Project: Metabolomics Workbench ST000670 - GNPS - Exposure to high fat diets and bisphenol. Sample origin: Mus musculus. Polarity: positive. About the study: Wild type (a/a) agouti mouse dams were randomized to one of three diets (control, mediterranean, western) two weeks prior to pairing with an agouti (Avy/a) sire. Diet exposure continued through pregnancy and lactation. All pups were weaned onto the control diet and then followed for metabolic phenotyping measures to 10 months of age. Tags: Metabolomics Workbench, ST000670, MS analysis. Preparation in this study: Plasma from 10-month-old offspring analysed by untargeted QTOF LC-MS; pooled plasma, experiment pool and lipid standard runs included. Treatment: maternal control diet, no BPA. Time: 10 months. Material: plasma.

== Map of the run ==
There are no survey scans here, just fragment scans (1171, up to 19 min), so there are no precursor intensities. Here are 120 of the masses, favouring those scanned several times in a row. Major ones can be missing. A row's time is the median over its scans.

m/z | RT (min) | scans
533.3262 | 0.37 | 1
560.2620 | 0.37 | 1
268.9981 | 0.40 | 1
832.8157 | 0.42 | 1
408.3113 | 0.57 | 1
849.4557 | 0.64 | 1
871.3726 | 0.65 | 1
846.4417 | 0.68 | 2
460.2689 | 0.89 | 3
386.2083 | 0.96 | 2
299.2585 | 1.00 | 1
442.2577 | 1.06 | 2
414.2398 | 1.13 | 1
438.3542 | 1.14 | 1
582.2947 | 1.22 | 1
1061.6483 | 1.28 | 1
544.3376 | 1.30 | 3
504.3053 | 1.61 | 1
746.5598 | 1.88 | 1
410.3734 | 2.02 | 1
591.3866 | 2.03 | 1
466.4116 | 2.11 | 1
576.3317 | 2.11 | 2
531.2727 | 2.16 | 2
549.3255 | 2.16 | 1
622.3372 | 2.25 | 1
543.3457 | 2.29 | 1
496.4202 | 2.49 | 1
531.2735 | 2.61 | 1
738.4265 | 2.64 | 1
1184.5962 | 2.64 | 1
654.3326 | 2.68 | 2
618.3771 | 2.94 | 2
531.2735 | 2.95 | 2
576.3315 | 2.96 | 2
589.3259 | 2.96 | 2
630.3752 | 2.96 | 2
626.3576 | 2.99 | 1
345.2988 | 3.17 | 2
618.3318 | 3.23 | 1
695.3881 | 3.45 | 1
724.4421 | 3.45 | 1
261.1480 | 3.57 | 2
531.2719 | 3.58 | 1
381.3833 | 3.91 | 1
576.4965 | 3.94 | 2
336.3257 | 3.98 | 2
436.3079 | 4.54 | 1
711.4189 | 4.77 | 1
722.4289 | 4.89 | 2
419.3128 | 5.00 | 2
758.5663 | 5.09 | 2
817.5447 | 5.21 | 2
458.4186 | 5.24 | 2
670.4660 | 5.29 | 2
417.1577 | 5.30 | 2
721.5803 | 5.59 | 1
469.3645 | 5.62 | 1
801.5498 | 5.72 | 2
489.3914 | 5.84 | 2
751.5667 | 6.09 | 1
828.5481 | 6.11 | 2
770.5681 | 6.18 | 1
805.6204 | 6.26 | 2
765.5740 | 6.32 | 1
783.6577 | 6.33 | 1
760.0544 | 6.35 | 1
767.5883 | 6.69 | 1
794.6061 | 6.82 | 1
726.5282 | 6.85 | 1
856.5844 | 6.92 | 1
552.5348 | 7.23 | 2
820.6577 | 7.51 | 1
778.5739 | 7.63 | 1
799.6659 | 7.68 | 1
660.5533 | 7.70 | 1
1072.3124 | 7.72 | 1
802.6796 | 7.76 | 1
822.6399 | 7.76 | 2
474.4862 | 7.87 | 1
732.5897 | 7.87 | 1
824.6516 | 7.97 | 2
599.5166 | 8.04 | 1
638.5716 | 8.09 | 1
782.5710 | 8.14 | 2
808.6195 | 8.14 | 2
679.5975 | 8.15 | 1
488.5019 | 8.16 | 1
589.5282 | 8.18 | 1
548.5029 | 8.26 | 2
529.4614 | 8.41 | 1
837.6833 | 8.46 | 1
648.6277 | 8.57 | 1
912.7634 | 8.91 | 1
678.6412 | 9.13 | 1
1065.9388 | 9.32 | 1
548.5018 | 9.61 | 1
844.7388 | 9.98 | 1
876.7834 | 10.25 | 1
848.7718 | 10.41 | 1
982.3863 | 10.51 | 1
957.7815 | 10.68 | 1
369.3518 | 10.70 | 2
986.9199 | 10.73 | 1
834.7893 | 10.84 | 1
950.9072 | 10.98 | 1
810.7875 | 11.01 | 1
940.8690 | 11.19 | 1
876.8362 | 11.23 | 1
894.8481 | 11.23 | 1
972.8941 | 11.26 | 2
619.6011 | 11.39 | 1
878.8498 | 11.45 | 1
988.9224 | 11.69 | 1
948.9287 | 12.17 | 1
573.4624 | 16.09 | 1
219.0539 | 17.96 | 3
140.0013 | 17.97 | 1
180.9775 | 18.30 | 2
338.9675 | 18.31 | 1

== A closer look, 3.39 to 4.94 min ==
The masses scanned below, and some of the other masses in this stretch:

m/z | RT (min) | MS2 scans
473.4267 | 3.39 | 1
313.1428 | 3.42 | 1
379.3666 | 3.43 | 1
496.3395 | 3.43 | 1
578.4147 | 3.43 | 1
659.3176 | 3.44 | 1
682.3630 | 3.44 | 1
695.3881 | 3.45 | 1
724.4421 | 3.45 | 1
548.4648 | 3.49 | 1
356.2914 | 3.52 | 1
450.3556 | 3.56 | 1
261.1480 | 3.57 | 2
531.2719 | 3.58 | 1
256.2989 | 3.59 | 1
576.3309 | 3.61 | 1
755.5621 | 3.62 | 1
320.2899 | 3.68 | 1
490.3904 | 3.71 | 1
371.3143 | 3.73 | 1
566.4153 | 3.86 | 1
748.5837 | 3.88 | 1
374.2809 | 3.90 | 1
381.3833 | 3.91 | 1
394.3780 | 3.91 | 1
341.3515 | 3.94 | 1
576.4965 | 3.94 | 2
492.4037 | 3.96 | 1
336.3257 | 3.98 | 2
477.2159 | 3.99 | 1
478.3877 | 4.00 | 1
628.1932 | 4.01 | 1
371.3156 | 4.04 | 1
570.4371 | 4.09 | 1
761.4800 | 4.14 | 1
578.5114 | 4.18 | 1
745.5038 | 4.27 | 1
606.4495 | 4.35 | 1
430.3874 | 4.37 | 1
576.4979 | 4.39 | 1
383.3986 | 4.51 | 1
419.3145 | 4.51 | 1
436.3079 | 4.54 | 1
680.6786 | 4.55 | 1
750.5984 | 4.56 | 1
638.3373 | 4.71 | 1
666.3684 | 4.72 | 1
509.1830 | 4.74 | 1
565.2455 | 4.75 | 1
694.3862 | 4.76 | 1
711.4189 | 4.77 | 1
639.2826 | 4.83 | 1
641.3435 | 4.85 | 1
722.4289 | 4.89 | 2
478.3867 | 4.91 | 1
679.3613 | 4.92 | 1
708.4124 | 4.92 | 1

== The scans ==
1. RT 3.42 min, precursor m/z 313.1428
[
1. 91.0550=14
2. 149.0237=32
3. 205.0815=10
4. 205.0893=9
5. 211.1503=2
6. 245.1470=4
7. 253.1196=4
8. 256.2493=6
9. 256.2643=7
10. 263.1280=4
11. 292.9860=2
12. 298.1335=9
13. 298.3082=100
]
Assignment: Tentative composition C19H21O4+. This scan alone may not settle the call. Some main peaks are unassigned, so the spectrum may be mixed.

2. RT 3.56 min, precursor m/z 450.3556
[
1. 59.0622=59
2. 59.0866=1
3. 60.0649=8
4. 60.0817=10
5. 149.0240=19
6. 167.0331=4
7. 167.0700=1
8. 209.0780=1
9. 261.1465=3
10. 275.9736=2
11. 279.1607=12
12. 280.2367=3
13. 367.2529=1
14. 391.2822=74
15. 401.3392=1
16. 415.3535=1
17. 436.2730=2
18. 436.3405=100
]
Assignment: Mass differences fit C3H9N to 391.2822. Fragments with one fitting formula: 60.0817 C3H10N+.

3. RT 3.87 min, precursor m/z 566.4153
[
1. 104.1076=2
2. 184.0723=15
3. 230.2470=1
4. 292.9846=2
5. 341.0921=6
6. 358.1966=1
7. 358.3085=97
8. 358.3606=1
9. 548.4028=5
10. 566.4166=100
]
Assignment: Ion C29H61NO7P+, likely [M+H]+ of C29H60NO7P; structure open. (p = 0.80). Likely class: Glycerophospholipids.
Annotated peaks: m/z 184.0723 C5H15NO4P+; m/z 566.4166 C29H61NO7P+ (precursor)

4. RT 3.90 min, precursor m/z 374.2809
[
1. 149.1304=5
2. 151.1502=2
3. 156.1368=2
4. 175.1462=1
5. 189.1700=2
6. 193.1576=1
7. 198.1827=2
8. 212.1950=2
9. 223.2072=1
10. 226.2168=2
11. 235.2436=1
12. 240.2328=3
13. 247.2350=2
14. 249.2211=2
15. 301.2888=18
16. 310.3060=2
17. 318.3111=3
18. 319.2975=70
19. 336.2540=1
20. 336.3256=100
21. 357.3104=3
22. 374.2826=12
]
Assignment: Tentative composition C22H41KNO+. This ion alone may not settle the call.

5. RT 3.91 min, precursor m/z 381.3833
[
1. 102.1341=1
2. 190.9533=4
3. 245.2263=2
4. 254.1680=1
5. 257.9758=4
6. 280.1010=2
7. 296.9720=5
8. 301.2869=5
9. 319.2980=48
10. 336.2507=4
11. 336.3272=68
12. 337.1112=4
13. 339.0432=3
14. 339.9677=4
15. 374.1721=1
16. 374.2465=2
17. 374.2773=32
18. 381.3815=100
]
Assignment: The ion is C24H49N2O+. This scan alone may not settle the call.

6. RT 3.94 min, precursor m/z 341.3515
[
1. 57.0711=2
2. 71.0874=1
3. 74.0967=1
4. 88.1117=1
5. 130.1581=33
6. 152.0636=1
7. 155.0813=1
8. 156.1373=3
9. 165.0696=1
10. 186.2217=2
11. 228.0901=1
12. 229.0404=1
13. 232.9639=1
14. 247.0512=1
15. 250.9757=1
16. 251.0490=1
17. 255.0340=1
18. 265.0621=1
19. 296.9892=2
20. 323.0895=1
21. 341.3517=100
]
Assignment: Ion C21H45N2O+, likely [M+H]+ of C21H44N2O; structure open. (p = 0.93).
Annotated peaks: m/z 130.1581 C8H20N+; m/z 156.1373 C9H18NO+; m/z 186.2217 C12H28N+; m/z 341.3517 C21H45N2O+ (precursor)
Chance of each structure for C21H44N2O [M+H]+: 1,1-dibutyl-3-dodecylurea, CCCCCCCCCCCCNC(=O)N(CCCC)CCCC 0.46; other 0.54

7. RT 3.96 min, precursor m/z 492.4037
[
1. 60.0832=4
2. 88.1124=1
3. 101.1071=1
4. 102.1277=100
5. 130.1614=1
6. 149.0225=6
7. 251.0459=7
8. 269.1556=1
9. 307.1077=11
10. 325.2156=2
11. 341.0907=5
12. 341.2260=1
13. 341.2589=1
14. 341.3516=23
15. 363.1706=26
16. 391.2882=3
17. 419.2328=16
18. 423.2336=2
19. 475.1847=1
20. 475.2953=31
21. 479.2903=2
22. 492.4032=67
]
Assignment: Tentative composition C30H54NO4+. This scan alone may not settle the call.

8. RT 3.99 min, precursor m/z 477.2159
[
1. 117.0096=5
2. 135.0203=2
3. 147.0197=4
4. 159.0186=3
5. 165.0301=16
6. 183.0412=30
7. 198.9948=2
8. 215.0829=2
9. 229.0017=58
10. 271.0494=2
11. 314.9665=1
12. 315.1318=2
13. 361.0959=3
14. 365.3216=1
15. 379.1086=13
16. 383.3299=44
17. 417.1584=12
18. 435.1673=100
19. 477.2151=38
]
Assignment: Tentative composition C22H39O7P2+. (p = 0.74).
Annotated peaks: m/z 165.0301 C5H10O4P+; m/z 229.0017 C5H11O6P2+; m/z 379.1086 C15H25O7P2+ (loss of C7H14); m/z 417.1584 C19H31O6P2+ (loss of C3H8O); m/z 435.1673 C19H33O7P2+ (loss of C3H6); m/z 477.2151 C22H39O7P2+ (precursor)

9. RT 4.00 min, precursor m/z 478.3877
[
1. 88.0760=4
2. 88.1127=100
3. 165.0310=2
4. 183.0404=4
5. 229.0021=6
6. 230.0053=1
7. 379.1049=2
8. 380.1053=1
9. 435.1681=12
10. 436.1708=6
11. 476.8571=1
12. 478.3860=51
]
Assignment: Tentative composition C29H52NO4+. This scan alone may not settle the call. (p = 0.69).
Annotated peaks: m/z 88.1127 C5H14N+; m/z 478.3860 C29H52NO4+ (precursor)

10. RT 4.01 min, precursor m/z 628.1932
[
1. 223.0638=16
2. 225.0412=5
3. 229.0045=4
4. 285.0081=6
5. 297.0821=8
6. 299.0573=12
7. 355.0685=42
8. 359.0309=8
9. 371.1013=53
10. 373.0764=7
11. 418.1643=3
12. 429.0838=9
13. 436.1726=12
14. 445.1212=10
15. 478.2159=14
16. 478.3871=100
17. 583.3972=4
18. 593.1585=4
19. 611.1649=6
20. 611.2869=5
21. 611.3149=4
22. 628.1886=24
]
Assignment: Reads as siloxane background ion. This scan alone may not settle the call. (p = 0.93)

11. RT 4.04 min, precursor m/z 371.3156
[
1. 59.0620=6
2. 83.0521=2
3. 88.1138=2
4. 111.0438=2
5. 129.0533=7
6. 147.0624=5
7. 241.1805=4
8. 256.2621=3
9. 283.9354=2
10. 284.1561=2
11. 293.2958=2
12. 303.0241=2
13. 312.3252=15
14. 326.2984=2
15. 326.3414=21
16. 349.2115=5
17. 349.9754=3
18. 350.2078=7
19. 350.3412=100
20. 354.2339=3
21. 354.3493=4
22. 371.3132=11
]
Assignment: Tentative composition C22H43O4+. This scan alone may not settle the call. Some main peaks are unassigned, so the spectrum may be mixed.

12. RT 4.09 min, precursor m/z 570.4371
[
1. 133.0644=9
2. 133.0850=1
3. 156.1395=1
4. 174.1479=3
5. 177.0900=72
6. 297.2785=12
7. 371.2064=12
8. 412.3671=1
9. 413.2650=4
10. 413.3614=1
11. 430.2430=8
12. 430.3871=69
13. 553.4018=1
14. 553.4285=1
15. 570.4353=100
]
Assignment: Ranked ion formulas (unconfirmed): C32H60NO7+, score 0.59. If C32H60NO7+: fragments: 430.3871 C25H52NO4+, 371.2064 C19H31O7+, 297.2785 C19H37O2+, 177.0900 C11H13O2+, 174.1479 C9H20NO2+, 133.0644 C9H9O+.

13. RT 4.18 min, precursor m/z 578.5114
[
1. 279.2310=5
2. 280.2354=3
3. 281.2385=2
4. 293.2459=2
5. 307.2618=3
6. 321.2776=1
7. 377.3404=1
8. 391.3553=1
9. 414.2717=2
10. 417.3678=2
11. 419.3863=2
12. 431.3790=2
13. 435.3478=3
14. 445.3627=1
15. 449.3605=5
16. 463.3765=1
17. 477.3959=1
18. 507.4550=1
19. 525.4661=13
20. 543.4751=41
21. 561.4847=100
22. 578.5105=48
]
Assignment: Ion C36H68NO4+, likely [M+NH4]+ of C36H64O4; structure open. (p = 0.87).
Annotated peaks: m/z 279.2310 C18H31O2+; m/z 449.3605 C28H49O4+; m/z 525.4661 C36H61O2+ (loss of 2 H2O + NH3); m/z 543.4751 C36H63O3+ (loss of H2O + NH3); m/z 561.4847 C36H65O4+ (loss of NH3); m/z 578.5105 C36H68NO4+ (precursor)

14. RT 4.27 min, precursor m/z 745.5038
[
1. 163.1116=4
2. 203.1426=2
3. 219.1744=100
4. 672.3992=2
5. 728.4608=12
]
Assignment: Ranked ion formulas (unconfirmed): C47H69O7+, score 0.23.

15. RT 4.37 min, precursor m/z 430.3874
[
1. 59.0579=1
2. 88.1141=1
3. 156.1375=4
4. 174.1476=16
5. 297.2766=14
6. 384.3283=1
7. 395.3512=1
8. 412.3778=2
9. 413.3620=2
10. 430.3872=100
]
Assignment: Mass differences fit NH3 to 413.3620, H2O to 412.3778.

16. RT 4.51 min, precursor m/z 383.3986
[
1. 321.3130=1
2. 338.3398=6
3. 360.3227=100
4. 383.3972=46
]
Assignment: The ion is C24H51N2O+. This scan alone may not settle the call. Some main peaks are unassigned, so the spectrum may be mixed.

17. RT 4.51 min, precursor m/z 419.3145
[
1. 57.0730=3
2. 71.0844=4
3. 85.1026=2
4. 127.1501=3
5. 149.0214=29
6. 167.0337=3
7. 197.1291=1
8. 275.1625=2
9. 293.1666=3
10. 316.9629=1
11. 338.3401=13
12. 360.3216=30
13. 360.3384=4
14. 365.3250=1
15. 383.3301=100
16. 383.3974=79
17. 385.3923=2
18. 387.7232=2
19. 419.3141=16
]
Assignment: The ion is C26H43O4+. This scan alone may not settle the call. Some main peaks are unassigned, so the spectrum may be mixed.

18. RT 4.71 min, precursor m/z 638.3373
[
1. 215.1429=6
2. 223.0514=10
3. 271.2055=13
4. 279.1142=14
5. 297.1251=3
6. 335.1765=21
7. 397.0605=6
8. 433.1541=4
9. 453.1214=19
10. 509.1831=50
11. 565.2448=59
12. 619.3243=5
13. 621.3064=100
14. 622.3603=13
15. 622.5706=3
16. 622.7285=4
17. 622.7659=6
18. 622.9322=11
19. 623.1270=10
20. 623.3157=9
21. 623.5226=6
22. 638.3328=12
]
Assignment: Tentative composition C33H54NO7P2+. (p = 0.59).
Annotated peaks: m/z 215.1429 C15H19O+; m/z 223.0514 C11H12O3P+; m/z 271.2055 C19H27O+; m/z 279.1142 C15H20O3P+; m/z 335.1765 C19H28O3P+; m/z 397.0605 C17H19O7P2+; m/z 433.1541 C19H31O7P2+; m/z 453.1214 C21H27O7P2+; m/z 509.1831 C25H35O7P2+; m/z 565.2448 C29H43O7P2+ (loss of C4H11N); m/z 621.3064 C33H51O7P2+ (loss of NH3); m/z 638.3328 C33H54NO7P2+ (precursor)
Chance of each structure for C33H50O7P2 [M+NH4]+: CC(C)(C)c1ccc(OP2OCC3(CO2)COP(=O)(Oc2ccc(C(C)(C)C)cc2C(C)(C)C)OC3)c(C(C)(C)C)c1 0.39; other 0.61

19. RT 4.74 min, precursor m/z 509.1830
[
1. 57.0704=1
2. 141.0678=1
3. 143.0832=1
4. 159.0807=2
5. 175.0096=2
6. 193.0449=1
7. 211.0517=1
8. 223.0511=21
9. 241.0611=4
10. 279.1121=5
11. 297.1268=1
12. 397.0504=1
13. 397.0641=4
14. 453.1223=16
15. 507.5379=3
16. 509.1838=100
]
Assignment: Reads as metal adduct ion. (p = 0.66)

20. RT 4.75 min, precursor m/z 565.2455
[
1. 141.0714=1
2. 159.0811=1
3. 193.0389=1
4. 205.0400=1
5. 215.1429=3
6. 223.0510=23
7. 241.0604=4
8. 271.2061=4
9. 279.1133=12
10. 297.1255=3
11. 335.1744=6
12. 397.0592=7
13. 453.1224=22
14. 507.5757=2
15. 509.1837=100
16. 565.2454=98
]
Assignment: Tentative composition C29H43O7P2+. (p = 0.58).
Annotated peaks: m/z 223.0510 C11H12O3P+; m/z 271.2061 C19H27O+; m/z 335.1744 C12H33O6P2+; m/z 397.0592 C17H19O7P2+; m/z 453.1224 C21H27O7P2+; m/z 509.1837 C25H35O7P2+ (loss of C4H8); m/z 565.2454 C29H43O7P2+ (precursor)

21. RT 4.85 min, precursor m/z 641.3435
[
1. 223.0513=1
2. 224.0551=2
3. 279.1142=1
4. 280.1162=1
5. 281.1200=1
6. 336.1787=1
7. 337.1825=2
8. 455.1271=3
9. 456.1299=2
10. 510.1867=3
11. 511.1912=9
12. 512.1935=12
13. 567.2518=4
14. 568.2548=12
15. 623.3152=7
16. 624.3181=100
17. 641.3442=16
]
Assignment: Ranked ion formulas (unconfirmed): C35H49N2O9+, score 0.34. Mass differences fit NH3 to 624.3181.

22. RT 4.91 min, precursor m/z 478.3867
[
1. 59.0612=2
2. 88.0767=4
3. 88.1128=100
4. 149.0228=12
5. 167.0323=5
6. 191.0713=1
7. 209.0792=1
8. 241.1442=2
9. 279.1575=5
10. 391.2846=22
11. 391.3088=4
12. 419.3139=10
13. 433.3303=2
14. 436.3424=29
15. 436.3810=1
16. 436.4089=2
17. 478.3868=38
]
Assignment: Tentative composition C29H52NO4+. (p = 0.83).
Annotated peaks: m/z 88.1128 C5H14N+; m/z 149.0228 C8H5O3+; m/z 279.1575 C16H23O4+; m/z 391.2846 C24H39O4+ (loss of C5H13N); m/z 419.3139 C26H43O4+ (loss of C3H9N); m/z 436.3424 C26H46NO4+ (loss of C3H6); m/z 478.3868 C29H52NO4+ (precursor)

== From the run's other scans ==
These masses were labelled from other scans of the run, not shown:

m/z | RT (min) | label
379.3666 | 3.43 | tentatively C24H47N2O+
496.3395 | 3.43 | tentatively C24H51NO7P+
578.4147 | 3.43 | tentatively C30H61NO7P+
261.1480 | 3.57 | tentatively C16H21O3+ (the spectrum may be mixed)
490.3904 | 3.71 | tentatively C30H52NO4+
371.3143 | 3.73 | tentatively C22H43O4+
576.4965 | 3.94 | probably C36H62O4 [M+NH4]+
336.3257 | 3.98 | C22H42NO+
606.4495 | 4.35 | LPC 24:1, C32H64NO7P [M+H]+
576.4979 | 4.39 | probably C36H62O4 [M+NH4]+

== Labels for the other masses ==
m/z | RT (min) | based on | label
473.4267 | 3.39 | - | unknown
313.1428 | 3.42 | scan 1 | tentatively C19H21O4+ (the spectrum may be mixed)
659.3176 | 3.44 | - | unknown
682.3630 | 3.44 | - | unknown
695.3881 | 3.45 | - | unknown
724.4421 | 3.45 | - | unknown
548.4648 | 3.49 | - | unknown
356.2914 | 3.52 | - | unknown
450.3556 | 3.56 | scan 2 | unknown
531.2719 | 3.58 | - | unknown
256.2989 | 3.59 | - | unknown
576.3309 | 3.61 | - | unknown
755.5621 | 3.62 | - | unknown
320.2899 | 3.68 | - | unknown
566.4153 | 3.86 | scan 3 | probably C29H60NO7P [M+H]+
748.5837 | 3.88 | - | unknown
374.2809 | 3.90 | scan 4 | tentatively C22H41KNO+
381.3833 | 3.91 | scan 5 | probably C24H49N2O+
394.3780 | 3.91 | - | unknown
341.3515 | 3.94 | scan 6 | probably C21H44N2O [M+H]+
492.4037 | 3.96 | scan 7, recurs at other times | tentatively C30H54NO4+ (perhaps background, or a peak's tail)
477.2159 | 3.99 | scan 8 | tentatively C22H39O7P2+
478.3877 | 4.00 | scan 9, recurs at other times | tentatively C29H52NO4+ (perhaps background, or a peak's tail)
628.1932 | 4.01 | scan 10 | probably a siloxane background ion
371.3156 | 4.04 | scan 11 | tentatively C22H43O4+ (the spectrum may be mixed)
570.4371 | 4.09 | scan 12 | unknown
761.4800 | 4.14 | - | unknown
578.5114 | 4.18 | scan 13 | probably C36H64O4 [M+NH4]+
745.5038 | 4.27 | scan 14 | unknown
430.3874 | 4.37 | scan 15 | unknown
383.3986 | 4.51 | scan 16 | probably C24H51N2O+ (the spectrum may be mixed)
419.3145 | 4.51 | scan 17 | probably C26H43O4+ (the spectrum may be mixed)
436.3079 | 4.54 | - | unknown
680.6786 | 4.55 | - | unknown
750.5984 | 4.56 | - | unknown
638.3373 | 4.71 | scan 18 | tentatively C33H54NO7P2+
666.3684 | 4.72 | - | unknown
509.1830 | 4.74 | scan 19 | probably a metal adduct ion
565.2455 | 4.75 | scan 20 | tentatively C29H43O7P2+
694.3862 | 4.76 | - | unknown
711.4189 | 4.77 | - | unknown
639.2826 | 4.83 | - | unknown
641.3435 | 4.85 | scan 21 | unknown
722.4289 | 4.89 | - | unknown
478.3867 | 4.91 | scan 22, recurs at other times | tentatively C29H52NO4+ (perhaps background, or a peak's tail)
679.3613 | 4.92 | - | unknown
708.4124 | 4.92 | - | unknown